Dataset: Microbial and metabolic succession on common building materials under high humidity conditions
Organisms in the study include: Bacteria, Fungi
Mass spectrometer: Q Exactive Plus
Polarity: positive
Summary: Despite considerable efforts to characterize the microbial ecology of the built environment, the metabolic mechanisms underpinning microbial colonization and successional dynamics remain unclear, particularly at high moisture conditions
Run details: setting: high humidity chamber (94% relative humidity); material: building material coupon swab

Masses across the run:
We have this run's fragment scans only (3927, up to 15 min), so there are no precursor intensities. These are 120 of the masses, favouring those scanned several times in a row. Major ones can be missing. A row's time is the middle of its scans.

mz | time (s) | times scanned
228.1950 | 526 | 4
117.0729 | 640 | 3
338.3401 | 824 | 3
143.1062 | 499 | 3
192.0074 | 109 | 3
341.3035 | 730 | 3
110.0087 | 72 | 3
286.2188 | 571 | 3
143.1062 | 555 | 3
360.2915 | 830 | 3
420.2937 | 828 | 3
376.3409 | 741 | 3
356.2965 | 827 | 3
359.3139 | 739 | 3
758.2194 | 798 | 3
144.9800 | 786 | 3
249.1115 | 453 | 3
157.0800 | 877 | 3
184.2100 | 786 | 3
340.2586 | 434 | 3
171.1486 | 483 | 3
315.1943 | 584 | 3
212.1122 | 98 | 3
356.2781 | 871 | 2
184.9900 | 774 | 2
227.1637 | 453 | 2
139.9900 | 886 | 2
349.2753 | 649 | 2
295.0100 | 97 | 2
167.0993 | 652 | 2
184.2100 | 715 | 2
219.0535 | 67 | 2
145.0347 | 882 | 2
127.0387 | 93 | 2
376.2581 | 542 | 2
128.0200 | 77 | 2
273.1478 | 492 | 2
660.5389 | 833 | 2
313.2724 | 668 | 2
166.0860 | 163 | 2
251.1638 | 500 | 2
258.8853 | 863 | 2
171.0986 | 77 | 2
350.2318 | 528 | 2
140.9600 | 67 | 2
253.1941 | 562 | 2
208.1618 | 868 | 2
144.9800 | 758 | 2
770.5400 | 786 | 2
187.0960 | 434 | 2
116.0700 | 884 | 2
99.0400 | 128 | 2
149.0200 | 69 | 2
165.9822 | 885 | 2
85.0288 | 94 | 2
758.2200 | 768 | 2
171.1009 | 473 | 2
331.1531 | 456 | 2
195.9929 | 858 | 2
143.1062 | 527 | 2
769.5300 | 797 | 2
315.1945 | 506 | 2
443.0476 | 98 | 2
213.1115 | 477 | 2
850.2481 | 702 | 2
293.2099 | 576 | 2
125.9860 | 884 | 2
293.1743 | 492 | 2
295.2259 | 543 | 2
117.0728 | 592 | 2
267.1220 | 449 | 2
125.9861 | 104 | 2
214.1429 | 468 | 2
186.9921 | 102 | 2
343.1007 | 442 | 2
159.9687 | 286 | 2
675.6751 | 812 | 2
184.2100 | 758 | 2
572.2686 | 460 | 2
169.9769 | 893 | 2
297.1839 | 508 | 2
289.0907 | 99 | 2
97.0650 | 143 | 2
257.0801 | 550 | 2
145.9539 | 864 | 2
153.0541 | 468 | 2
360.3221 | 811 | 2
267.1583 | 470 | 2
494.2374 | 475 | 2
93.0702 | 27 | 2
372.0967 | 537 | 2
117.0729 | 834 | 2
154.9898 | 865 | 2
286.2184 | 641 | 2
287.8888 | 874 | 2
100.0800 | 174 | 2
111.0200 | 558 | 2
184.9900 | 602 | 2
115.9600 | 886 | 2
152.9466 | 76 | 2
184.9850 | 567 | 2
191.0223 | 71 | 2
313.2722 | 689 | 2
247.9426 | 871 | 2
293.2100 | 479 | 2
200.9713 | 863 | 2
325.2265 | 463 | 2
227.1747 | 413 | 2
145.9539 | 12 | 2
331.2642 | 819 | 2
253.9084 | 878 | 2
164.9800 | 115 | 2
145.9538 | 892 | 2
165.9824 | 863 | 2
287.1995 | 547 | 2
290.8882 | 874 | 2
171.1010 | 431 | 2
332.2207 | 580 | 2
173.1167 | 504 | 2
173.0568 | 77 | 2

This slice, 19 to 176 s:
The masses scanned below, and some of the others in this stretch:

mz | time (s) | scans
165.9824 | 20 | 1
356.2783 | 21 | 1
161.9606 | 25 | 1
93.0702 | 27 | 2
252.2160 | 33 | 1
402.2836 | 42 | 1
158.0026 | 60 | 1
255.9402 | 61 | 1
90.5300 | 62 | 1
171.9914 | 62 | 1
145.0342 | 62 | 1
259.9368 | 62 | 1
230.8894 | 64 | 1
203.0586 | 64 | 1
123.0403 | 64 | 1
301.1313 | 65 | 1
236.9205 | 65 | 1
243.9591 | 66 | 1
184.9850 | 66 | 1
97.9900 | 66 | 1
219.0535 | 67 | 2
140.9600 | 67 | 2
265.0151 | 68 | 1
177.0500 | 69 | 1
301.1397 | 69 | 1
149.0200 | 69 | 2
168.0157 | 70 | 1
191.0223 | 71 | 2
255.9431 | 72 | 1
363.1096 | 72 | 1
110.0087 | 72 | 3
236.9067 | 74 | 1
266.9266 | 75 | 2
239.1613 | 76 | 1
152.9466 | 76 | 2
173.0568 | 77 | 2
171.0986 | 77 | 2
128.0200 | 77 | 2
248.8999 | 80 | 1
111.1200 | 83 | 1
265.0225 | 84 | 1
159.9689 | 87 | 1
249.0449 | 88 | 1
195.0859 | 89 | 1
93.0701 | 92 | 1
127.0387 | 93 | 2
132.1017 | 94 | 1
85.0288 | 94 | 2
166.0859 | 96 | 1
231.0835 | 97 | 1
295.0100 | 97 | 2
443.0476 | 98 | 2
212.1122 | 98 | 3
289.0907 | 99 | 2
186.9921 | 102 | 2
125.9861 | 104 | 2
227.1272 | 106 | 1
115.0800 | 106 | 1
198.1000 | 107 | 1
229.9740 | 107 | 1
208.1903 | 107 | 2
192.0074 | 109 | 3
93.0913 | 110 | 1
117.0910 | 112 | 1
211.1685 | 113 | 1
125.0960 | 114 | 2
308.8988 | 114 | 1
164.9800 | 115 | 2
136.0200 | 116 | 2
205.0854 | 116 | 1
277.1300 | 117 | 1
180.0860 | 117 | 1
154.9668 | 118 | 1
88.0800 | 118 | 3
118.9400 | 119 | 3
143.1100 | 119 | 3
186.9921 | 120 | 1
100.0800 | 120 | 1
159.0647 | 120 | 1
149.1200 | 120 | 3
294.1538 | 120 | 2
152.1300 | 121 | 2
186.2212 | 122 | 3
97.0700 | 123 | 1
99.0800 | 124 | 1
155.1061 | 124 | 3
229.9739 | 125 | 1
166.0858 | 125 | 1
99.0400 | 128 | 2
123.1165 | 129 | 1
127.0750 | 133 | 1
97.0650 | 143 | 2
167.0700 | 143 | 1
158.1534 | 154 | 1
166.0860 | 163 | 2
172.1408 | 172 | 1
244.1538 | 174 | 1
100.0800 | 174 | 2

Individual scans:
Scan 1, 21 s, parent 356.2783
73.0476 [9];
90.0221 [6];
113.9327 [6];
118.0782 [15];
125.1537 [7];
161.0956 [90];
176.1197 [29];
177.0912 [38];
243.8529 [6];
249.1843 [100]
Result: Best ion formula, uncertain: C20H38NO4+.
Peaks:
118.0782 = C9H10+•
161.0956 = C11H13O+
176.1197 = C12H16O+•
177.0912 = C11H13O2+

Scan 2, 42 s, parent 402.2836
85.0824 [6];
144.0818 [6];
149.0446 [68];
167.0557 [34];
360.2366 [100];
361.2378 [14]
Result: Likely siloxane background ion.

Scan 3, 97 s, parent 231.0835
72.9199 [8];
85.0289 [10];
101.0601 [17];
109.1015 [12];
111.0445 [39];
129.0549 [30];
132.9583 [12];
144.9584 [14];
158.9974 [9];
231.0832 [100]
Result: Likely formula C8H16O6 ([M+Na]+, ion C8H16NaO6+). Likely class: Organooxygen compounds. Another ion of the same compound would help confirm this.
Peaks:
85.0289 = C4H5O2+
101.0601 = C5H9O2+
111.0445 = C6H7O2+
129.0549 = C6H9O3+
231.0832 = precursor

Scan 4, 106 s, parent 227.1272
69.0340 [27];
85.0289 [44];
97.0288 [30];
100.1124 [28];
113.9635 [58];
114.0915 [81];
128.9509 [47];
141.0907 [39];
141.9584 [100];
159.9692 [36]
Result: Likely formula C12H18O4 ([M+H]+, ion C12H19O4+). Much of the strong signal is not assigned to this ion.

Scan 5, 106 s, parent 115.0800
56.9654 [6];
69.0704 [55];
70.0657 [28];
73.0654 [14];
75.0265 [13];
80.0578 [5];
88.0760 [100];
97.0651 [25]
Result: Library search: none. No formula scored well.

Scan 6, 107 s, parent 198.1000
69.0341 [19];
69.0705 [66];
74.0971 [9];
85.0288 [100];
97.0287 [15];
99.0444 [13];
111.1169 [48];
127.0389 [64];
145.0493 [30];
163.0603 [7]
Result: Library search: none. No formula scored well. Low-mass fragments fit 74.0971 C4H12N+, 69.0705 C5H9+.

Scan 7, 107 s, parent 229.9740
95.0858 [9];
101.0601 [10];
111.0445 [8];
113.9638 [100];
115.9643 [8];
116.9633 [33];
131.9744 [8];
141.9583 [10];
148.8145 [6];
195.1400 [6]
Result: Likely inorganic or metal-containing ion. A better scan would help confirm this.

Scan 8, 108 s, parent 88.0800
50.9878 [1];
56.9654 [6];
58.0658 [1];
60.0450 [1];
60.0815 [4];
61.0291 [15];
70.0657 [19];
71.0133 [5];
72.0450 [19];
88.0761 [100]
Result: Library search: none. No formula scored well.

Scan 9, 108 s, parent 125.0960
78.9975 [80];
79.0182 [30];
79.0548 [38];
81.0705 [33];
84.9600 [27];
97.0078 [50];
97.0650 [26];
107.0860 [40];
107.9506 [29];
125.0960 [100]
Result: Best ion formula, uncertain: C8H13O+. A better scan would help confirm this.

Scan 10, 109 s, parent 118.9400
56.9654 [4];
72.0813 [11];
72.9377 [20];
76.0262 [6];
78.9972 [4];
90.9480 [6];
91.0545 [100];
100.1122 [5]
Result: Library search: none. No formula scored well.

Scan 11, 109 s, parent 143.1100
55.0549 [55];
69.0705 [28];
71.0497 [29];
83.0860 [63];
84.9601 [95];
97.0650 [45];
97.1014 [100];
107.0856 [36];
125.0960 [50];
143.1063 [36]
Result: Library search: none. No formula scored well.

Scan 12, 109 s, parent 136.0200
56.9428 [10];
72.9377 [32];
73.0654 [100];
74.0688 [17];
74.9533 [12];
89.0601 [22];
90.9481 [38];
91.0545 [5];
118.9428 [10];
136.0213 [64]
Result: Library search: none. No formula scored well.

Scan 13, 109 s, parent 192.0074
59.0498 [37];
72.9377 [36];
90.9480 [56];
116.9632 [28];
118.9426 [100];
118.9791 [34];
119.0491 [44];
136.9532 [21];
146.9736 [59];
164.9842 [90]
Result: Likely inorganic or metal-containing ion.

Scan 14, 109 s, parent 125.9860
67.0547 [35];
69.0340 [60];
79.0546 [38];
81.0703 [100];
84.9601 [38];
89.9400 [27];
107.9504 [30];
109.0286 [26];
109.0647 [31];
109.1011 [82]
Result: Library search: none. No formula scored well.

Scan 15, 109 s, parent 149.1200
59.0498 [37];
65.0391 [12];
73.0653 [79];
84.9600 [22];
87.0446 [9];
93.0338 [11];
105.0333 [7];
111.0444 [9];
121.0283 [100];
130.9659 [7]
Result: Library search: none. No formula scored well.

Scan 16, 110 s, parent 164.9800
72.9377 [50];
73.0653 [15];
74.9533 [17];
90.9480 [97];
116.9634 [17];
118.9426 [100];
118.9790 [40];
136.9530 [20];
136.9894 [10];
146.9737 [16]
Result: Likely inorganic or metal-containing ion.

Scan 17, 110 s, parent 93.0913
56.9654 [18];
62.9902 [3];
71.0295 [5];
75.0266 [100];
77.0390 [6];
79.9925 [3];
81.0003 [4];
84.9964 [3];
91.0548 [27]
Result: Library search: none. No formula scored well.

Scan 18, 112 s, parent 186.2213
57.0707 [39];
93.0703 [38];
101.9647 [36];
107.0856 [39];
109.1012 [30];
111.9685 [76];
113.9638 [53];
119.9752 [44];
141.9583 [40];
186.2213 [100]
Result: Ion formula C12H28N+; adduct and structure open. Much of the strong signal is not assigned to this ion.

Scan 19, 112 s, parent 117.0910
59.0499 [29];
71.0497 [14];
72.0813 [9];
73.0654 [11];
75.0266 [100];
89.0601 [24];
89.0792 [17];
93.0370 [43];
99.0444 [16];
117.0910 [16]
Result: Likely formula C6H12O2 ([M+H]+, ion C6H13O2+). Much of the strong signal is not assigned to this ion.

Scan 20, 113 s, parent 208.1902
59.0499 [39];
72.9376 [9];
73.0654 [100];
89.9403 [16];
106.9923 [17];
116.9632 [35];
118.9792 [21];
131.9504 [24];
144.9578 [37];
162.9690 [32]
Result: Likely formula C10H22O3 ([M+NH4]+, ion C10H26NO3+). Much of the strong signal is not assigned to this ion.

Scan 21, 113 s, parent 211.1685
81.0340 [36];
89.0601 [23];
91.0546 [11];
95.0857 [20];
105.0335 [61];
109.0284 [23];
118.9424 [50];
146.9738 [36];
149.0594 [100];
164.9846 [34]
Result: Likely formula C13H22O2 ([M+H]+, ion C13H23O2+). Much of the strong signal is not assigned to this ion.

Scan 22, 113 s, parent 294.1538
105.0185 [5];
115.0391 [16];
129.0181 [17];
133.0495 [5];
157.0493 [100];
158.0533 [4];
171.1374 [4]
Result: [M+NH4]+ of C12H20O7, probably Triethyl citrate, CCOC(=O)CC(O)(CC(=O)OCC)C(=O)OCC. Likely class: Carboxylic acids and derivatives.
Possible structures for C12H20O7 [M+NH4]+ (probability):
Triethyl citrate, CCOC(=O)CC(O)(CC(=O)OCC)C(=O)OCC (0.88)
something else (0.12)
Peaks:
105.0185 = C3H5O4+
115.0391 = C5H7O3+
129.0181 = C5H5O4+
133.0495 = C5H9O4+
157.0493 = C7H9O4+
171.1374 = C10H19O2+

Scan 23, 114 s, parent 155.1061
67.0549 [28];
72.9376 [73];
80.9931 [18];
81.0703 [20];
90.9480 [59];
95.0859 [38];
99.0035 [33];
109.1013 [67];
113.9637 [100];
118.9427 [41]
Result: Likely formula C9H14O2 ([M+H]+, ion C9H15O2+). Much of the strong signal is not assigned to this ion.

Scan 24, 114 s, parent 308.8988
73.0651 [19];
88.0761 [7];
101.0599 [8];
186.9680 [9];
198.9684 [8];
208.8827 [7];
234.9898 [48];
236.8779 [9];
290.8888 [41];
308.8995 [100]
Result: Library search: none. No formula scored well. Neutral losses: H2O to 290.8888. Low-mass fragments fit 101.0599 C5H9O2+, 88.0761 C4H10NO+, 73.0651 C4H9O+.

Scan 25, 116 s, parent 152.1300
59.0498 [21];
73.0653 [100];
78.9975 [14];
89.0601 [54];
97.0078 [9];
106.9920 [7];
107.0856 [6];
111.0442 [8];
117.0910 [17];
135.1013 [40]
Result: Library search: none. No formula scored well. Low-mass fragments fit 107.0856 C8H11+.

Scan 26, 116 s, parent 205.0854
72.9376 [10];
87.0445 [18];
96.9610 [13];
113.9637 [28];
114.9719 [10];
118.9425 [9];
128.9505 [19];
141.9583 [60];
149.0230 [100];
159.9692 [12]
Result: [M+H-H2O]+ of C12H14O4, probably Monobutyl phthalate, CCCCOC(=O)c1ccccc1C(=O)O. Much of the strong signal is not assigned to this ion.

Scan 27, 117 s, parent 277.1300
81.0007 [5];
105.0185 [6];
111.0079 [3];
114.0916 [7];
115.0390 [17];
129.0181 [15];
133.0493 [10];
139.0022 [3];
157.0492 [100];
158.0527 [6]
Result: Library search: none. No formula scored well. Low-mass fragments fit 115.0390 C5H7O3+, 114.0916 C6H12NO+, 105.0185 C3H5O4+.

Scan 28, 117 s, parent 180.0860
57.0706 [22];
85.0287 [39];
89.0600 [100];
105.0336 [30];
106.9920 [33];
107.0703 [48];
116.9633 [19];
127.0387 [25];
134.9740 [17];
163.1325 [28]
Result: Likely formula C6H10O5 ([M+NH4]+, ion C6H14NO5+).
Possible structures for C6H10O5 [M+NH4]+ (probability):
1,6-anhydro-b-glucose, OC1C2COC(O2)C(O)C1O (0.39)
3,6-anhydro-galactose, OC1OC2COC(C1O)C2O (0.09)
conduritol b epoxide, OC1C(O)C(O)C2OC2C1O (0.04)
1,5-Anhydro-fructose, O=C1COC(CO)C(O)C1O (0.03)
something else (0.45)
Peaks:
57.0706 = C4H9+
85.0287 = C4H5O2+
89.0600 = C4H9O2+ (C2H5NO3 lost)
107.0703 = C4H11O3+ (C2H3NO2 lost)
127.0387 = C6H7O3+ (2 H2O + NH3 lost)

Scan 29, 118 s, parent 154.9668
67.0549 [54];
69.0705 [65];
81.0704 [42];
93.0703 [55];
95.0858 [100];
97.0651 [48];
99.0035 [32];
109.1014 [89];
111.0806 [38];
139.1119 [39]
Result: Reads as iron adduct ion (FeC4H5NO2+). A better scan would help confirm this.

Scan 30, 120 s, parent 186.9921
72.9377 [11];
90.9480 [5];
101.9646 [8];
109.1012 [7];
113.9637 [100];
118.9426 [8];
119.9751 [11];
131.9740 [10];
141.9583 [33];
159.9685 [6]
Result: Likely inorganic or metal-containing ion.

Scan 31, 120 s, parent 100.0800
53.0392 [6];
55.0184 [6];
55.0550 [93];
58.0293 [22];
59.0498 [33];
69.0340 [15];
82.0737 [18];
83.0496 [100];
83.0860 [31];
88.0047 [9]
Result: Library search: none. No formula scored well.

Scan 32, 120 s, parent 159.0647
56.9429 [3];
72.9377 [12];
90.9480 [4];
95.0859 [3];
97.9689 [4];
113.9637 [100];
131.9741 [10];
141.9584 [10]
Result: Ion formula C7H11O4+; adduct and structure open. May be an in-source fragment. Much of the strong signal is not assigned to this ion.

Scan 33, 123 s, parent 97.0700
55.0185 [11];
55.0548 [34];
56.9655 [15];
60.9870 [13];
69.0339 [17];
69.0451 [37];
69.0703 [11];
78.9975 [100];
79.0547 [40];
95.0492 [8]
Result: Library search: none. No formula scored well.

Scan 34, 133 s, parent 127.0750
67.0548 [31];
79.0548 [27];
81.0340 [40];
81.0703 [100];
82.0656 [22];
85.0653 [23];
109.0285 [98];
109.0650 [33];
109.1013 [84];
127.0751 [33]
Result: Ion formula C7H11O2+; adduct and structure open.
Peaks:
67.0548 = C5H7+ (C2H4O2 lost)
79.0548 = C6H7+ (CH4O2 lost)
81.0340 = C5H5O+ (C2H6O lost)
81.0703 = C6H9+ (CH2O2 lost)
85.0653 = C5H9O+ (C2H2O lost)
109.0650 = C7H9O+ (H2O lost)
127.0751 = precursor

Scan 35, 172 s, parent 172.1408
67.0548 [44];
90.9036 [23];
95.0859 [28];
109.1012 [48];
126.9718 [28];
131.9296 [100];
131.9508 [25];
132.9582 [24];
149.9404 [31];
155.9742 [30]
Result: Best ion formula, uncertain: C10H19O2+. The selected precursor is its M+1 isotope peak.

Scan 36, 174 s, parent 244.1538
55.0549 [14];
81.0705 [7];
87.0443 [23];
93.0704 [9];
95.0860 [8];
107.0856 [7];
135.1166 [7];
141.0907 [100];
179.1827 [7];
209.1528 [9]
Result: Likely formula C12H18O4 ([M+NH4]+, ion C12H22NO4+). Likely class: Carboxylic acids and derivatives.
Possible structures for C12H18O4 [M+NH4]+ (probability):
1,3-Butyleneglycol dimethacrylate, C=C(C)C(=O)OCCC(C)OC(=O)C(=C)C (0.20)
Butane-1,4-diyl bis(2-methylprop-2-enoate), C=C(C)C(=O)OCCCCOC(=O)C(=C)C (0.17)
something else (0.63)
Peaks:
55.0549 = C4H7+
81.0705 = C6H9+
87.0443 = C4H7O2+
93.0704 = C7H9+
95.0860 = C7H11+
107.0856 = C8H11+
135.1166 = C10H15+
141.0907 = C8H13O2+

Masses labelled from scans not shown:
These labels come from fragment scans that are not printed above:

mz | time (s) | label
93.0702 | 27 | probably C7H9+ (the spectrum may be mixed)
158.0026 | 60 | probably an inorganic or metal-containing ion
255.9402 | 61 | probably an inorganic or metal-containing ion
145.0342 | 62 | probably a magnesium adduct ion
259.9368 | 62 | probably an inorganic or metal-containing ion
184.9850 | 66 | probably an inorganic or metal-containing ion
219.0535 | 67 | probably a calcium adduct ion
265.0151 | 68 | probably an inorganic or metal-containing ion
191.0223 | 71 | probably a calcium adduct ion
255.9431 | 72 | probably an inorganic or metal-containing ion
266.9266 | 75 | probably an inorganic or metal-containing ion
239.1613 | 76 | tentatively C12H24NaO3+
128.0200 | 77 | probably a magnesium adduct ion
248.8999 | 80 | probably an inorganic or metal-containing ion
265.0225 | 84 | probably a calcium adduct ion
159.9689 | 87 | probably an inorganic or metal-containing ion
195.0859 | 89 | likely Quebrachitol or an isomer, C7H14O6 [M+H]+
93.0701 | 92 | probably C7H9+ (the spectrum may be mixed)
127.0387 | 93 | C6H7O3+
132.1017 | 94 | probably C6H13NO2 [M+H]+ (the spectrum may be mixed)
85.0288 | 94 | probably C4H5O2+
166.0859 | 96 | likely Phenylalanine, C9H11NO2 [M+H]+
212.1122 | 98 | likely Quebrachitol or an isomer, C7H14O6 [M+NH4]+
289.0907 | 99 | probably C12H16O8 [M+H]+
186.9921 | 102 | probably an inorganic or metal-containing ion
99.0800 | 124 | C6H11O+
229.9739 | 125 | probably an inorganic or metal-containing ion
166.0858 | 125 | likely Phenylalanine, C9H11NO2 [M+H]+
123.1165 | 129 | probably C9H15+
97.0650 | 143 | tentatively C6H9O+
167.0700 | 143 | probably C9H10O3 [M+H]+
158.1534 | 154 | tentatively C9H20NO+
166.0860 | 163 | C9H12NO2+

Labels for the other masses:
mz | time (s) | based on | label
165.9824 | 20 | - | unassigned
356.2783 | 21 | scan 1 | tentatively C20H38NO4+
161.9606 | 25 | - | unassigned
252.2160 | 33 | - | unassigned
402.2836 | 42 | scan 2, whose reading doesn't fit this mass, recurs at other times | unassigned (perhaps background, or a peak's tail)
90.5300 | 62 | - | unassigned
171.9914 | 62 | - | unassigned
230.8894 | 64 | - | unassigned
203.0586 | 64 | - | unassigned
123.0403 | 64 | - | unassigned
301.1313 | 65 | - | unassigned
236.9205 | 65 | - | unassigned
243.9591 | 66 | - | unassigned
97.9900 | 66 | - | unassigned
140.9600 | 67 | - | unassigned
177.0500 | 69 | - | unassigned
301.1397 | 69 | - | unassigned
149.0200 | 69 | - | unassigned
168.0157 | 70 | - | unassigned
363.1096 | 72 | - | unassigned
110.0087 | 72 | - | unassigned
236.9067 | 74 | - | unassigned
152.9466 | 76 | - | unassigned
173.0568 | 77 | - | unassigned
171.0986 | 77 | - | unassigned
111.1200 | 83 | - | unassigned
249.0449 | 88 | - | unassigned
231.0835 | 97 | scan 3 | probably C8H16O6 [M+Na]+
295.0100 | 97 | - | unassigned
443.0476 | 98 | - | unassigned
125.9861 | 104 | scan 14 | unassigned
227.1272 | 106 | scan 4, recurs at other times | probably C12H18O4 [M+H]+ (the spectrum may be mixed) (perhaps background, or a peak's tail)
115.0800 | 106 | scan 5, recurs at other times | unassigned (perhaps background, or a peak's tail)
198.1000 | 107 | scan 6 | unassigned
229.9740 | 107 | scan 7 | probably an inorganic or metal-containing ion
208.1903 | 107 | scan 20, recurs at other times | probably C10H22O3 [M+NH4]+ (the spectrum may be mixed) (perhaps background, or a peak's tail)
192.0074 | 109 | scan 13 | probably an inorganic or metal-containing ion
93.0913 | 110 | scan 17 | unassigned
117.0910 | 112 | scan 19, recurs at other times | probably C6H12O2 [M+H]+ (the spectrum may be mixed) (perhaps background, or a peak's tail)
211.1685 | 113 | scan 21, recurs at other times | probably C13H22O2 [M+H]+ (the spectrum may be mixed) (perhaps background, or a peak's tail)
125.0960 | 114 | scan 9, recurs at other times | tentatively C8H13O+ (perhaps background, or a peak's tail)
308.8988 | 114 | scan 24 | unassigned
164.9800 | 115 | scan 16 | probably an inorganic or metal-containing ion
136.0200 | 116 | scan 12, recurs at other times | unassigned (perhaps background, or a peak's tail)
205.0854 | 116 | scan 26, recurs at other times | likely Monobutyl phthalate, C12H14O4 [M+H-H2O]+ (the spectrum may be mixed), usually a lab contaminant (perhaps background, or a peak's tail)
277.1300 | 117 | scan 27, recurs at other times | unassigned (perhaps background, or a peak's tail)
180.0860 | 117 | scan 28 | probably C6H10O5 [M+NH4]+
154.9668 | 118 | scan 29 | probably an iron adduct ion
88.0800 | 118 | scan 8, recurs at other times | unassigned (perhaps background, or a peak's tail)
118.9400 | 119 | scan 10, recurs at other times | unassigned (perhaps background, or a peak's tail)
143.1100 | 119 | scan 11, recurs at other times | unassigned (perhaps background, or a peak's tail)
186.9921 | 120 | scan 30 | probably an inorganic or metal-containing ion
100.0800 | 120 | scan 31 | unassigned
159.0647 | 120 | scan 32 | probably C7H11O4+ (the spectrum may be mixed)
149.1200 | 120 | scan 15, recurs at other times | unassigned (perhaps background, or a peak's tail)
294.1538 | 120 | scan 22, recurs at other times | likely Triethyl citrate, C12H20O7 [M+NH4]+, usually a lab contaminant (perhaps background, or a peak's tail)
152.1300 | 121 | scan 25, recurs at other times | unassigned (perhaps background, or a peak's tail)
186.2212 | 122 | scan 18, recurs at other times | probably C12H28N+ (the spectrum may be mixed) (perhaps background, or a peak's tail)
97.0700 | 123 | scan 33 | unassigned
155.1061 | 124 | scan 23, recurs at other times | probably C9H14O2 [M+H]+ (the spectrum may be mixed) (perhaps background, or a peak's tail)
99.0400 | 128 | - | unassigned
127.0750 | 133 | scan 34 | C7H11O2+
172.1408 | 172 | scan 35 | perhaps an isotope peak of C10H19O2+
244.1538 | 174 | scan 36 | probably C12H18O4 [M+NH4]+
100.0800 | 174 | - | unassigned